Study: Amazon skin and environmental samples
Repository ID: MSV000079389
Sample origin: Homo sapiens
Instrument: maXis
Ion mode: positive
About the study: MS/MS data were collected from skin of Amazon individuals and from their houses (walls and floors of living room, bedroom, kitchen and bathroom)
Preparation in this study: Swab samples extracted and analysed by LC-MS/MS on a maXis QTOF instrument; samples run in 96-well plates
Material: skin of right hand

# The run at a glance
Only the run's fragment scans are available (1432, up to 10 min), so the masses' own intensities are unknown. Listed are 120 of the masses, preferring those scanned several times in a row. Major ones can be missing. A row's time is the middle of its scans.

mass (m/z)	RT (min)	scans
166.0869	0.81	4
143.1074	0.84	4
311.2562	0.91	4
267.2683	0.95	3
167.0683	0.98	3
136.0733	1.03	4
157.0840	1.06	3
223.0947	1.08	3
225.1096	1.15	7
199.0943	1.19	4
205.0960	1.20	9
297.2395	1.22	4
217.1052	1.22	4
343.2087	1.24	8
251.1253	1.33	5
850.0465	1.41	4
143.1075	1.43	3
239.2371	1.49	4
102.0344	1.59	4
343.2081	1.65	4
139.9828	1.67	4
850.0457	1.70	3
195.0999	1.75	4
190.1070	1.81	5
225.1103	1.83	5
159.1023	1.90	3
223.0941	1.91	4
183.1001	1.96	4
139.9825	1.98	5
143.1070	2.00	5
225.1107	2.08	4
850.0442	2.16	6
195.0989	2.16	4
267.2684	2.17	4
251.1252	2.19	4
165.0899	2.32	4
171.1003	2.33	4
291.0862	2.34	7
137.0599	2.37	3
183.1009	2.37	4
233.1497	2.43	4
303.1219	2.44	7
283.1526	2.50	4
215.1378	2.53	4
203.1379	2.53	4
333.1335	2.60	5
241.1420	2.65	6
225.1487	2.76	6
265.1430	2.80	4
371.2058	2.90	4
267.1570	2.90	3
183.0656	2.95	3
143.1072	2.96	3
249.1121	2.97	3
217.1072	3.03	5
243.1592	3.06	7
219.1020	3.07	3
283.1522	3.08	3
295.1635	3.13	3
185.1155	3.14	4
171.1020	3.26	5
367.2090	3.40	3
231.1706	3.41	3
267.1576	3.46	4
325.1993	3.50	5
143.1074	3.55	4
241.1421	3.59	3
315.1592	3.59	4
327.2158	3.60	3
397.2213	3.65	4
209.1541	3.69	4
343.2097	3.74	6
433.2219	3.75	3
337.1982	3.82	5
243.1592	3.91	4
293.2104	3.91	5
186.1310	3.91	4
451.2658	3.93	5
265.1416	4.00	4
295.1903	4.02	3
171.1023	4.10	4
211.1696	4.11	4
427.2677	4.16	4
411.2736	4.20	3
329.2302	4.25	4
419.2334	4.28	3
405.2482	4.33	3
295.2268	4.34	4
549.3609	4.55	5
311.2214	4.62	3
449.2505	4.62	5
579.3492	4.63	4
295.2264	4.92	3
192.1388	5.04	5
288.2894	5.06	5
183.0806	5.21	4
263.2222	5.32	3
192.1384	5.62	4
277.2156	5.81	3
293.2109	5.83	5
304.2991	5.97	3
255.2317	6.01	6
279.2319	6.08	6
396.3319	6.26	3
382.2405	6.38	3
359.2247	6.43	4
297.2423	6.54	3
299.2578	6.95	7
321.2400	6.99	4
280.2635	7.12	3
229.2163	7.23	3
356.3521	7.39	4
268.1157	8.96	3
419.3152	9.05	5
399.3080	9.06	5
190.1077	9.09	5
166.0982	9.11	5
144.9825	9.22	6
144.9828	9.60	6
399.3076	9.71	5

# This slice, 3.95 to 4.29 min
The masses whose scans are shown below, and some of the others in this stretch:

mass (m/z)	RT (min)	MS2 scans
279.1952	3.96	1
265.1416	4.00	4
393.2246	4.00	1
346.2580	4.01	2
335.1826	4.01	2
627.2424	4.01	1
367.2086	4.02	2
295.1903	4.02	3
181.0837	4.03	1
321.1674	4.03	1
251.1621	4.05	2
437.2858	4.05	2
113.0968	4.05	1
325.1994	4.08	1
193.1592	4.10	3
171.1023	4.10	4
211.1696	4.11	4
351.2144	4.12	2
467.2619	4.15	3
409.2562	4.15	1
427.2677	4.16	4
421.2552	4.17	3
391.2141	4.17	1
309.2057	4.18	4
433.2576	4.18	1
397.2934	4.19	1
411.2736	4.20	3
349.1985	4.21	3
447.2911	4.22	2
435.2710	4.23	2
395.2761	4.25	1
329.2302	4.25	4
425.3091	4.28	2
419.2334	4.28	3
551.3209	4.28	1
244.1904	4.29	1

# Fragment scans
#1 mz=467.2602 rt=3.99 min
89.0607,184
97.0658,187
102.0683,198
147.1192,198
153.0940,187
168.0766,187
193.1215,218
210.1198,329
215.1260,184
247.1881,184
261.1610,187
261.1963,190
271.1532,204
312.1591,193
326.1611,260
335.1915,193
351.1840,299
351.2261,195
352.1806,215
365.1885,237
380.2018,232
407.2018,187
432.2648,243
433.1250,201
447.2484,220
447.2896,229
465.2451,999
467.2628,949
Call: Low-mass fragments fit 97.0658 C6H9O+, 89.0607 C4H9O2+.

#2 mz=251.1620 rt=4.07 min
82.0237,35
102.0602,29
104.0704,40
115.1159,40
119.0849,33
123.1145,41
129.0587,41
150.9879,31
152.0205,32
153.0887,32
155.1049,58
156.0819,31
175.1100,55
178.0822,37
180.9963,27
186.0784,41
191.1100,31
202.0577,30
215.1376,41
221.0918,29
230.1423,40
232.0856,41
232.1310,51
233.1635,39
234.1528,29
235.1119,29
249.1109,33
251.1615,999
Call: Ion formula probably C13H24NaO3+.

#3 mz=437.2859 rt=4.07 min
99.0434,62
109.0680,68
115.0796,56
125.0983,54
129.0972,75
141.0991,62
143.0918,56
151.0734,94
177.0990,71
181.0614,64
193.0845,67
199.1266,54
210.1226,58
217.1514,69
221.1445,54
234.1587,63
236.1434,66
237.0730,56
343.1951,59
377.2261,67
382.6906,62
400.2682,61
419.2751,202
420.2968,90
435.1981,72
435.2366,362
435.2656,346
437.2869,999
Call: Mass differences fit H2O to 419.2751. Low-mass fragments fit 143.0918 C5H11N4O+.

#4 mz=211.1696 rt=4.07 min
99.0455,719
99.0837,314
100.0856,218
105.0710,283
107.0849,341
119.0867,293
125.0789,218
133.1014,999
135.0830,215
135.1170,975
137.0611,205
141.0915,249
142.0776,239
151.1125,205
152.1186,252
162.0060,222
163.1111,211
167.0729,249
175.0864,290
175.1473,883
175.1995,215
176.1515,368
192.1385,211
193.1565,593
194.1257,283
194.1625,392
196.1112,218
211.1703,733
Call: Ion formula C13H23O2+; adduct and structure open.

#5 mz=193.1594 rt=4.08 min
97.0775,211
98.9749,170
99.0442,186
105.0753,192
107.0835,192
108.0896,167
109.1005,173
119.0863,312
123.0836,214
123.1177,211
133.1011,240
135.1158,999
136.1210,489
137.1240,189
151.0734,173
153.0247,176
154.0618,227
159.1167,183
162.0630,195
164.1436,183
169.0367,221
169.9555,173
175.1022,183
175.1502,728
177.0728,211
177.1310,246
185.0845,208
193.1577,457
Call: Ion formula C13H21O+; adduct and structure open. Some main peaks are unassigned, so the spectrum may be mixed.

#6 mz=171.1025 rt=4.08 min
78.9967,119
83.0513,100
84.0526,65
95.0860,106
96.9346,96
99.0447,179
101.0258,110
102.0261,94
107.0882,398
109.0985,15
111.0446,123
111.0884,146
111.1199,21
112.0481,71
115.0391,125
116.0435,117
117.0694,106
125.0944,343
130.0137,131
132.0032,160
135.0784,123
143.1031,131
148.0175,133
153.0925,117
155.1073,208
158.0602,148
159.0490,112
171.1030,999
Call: Ion C9H15O3+, likely [M+H]+ of C9H14O3; structure open.

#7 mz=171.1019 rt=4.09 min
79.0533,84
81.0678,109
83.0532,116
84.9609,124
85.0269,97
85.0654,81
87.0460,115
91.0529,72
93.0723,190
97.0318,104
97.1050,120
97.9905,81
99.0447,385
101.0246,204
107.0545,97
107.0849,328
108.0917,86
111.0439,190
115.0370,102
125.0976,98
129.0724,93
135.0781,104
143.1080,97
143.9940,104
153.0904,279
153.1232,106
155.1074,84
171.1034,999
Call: Formula candidates: C9H15O3+, score 0.63. Mass differences fit H2O to 153.0904, CO to 143.1080, CH2O2 + H2O to 107.0849. Low-mass fragments fit 155.1074 C9H15O2+, 107.0849 C8H11+, 99.0447 C5H7O2+, 85.0654 C5H9O+.

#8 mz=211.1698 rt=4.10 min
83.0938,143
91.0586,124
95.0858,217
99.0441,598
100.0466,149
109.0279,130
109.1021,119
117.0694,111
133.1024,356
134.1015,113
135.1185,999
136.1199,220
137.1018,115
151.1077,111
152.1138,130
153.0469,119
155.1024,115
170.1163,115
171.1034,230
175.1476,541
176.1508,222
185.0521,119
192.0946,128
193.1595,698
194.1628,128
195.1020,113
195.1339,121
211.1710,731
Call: Mass differences fit H2O to 193.1595, 2 H2O to 175.1476. Low-mass fragments fit 109.1021 C8H13+, 95.0858 C7H11+.

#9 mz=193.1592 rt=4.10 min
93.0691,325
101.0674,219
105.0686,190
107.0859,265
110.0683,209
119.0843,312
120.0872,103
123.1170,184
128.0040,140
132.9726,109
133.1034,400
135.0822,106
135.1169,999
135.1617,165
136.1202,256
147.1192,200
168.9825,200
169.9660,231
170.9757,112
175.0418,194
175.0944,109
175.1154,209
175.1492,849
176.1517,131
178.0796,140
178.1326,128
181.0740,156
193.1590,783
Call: Ion C13H21O+, likely [M+H]+ of C13H20O; structure open.

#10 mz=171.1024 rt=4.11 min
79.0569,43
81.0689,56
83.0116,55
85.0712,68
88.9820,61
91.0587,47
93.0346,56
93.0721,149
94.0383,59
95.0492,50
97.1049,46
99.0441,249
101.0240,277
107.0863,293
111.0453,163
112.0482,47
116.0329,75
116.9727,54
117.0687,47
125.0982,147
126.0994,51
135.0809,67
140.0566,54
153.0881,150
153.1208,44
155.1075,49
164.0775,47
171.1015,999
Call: Ion formula C9H15O3+; adduct and structure open. This scan alone may not settle the call.

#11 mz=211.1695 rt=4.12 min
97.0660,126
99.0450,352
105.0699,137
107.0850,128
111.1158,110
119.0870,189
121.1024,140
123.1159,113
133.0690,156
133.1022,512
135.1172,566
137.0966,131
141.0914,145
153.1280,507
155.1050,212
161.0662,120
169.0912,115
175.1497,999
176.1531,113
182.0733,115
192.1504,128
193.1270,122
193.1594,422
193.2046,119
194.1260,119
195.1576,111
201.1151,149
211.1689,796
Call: Ion C13H23O2+, likely [M+H]+ of C13H22O2; structure open.

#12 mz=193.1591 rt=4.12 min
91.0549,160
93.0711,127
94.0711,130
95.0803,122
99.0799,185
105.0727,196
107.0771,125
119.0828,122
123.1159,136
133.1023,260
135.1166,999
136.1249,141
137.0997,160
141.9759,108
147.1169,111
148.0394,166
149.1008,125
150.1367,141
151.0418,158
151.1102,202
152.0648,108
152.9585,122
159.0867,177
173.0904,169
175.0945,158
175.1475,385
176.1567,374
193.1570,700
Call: Formula candidates: C13H21O+, score 0.91. Top candidate: [M+H]+ of C13H20O. Mass differences fit H2O to 175.1475, C2H6O to 147.1169. Low-mass fragments fit 147.1169 C11H15+, 135.1166 C10H15+, 91.0549 C7H7+.

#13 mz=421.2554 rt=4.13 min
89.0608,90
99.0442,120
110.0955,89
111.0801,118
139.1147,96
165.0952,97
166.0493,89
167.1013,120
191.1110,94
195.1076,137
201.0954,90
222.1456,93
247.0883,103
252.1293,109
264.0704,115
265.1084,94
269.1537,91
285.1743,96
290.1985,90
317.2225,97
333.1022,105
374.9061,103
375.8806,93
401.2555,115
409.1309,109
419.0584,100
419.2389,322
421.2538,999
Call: Low-mass fragments fit 89.0608 C4H9O2+.

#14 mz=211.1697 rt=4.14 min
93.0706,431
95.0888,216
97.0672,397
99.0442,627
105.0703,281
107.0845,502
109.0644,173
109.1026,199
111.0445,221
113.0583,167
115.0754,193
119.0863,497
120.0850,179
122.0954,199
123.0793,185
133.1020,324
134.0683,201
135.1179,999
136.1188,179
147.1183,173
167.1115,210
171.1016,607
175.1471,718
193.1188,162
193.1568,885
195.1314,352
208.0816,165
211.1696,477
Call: Ion formula C13H23O2+; adduct and structure open. This scan alone may not settle the call.

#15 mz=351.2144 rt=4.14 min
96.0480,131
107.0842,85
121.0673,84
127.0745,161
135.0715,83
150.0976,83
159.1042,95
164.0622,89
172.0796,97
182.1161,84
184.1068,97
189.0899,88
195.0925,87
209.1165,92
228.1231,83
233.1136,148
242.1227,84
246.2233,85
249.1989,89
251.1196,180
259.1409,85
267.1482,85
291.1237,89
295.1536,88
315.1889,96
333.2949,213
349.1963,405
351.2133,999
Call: Unknown.

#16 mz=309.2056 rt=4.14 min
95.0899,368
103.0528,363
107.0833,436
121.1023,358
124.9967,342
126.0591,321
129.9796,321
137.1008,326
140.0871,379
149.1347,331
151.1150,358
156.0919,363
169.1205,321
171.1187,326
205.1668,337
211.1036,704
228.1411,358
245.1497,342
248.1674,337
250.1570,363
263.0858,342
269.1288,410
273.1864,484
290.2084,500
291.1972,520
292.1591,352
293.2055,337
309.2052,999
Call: Ion formula probably C18H29O4+. This scan alone may not settle the call. Some main peaks are unassigned, so the spectrum may be mixed.

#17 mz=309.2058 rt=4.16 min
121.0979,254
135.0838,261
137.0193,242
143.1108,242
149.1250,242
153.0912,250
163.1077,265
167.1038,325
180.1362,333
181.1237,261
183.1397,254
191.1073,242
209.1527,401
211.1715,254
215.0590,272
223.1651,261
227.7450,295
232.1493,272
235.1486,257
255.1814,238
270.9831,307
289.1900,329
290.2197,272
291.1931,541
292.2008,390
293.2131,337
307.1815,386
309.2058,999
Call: Ion formula probably C18H29O4+. This scan alone may not settle the call. Some main peaks are unassigned, so the spectrum may be mixed.

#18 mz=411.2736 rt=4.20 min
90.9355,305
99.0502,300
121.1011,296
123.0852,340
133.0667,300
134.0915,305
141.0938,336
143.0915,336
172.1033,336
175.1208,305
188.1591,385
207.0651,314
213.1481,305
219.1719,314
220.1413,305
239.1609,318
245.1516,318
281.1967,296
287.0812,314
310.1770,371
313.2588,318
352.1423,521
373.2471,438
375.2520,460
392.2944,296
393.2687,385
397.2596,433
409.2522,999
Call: Ion formula probably C23H39O6+. This scan alone may not settle the call. Some main peaks are unassigned, so the spectrum may be mixed.

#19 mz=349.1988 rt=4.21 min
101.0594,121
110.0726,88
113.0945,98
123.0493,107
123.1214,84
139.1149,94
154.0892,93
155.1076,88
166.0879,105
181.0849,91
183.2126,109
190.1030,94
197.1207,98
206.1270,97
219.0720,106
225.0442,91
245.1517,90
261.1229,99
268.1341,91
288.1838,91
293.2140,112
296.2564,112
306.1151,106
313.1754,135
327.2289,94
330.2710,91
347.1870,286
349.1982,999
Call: Ion formula probably C18H30NaO5+. This ion alone may not settle the call.

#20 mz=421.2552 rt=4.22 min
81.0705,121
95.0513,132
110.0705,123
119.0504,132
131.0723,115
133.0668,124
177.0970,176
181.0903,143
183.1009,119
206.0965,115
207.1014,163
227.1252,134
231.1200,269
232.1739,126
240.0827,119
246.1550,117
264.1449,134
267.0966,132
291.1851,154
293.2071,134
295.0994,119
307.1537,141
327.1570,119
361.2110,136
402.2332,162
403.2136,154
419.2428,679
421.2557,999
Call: Low-mass fragments fit 110.0705 C5H8N3+, 81.0705 C6H9+.

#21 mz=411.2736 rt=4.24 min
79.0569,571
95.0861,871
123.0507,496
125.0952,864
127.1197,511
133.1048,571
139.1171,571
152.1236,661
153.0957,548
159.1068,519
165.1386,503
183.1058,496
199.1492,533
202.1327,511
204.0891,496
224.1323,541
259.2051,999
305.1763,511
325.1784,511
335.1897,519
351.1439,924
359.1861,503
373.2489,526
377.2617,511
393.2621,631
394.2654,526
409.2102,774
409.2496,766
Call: Ion formula probably C23H39O6+. This scan alone may not settle the call. Some main peaks are unassigned, so the spectrum may be mixed.

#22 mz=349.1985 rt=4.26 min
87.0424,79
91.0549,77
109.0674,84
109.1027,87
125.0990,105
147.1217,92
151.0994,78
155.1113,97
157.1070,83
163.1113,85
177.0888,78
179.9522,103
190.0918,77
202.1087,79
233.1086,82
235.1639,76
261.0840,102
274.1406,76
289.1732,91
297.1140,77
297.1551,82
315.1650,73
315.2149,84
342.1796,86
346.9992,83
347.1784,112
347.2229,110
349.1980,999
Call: Ion formula probably C18H30NaO5+. This scan alone may not settle the call.

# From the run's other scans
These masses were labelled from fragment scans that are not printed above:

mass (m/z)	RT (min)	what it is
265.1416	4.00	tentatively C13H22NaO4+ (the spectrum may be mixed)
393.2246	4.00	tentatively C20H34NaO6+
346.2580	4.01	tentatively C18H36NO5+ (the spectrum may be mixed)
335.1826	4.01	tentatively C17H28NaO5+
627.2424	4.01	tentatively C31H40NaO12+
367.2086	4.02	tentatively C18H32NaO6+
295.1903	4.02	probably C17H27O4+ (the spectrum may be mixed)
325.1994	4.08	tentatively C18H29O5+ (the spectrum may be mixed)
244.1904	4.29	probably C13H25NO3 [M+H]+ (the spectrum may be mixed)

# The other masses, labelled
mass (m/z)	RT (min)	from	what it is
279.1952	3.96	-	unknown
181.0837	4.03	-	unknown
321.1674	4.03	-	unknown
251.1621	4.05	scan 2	tentatively C13H24NaO3+
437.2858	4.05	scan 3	unknown
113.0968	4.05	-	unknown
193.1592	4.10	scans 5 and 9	probably C13H20O [M+H]+
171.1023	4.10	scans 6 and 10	probably C9H14O3 [M+H]+
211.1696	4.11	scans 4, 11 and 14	probably C13H22O2 [M+H]+
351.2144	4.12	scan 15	unknown
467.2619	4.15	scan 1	unknown
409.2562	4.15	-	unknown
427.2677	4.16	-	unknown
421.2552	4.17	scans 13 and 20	unknown
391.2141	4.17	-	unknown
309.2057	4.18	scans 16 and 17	tentatively C18H29O4+ (the spectrum may be mixed)
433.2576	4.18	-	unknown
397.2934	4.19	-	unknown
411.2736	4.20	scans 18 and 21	tentatively C23H39O6+ (the spectrum may be mixed)
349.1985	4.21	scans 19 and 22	tentatively C18H30NaO5+
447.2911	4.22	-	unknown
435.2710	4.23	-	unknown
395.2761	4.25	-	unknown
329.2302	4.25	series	likely an ethoxylated polymer, in a series with steps of C2H4O
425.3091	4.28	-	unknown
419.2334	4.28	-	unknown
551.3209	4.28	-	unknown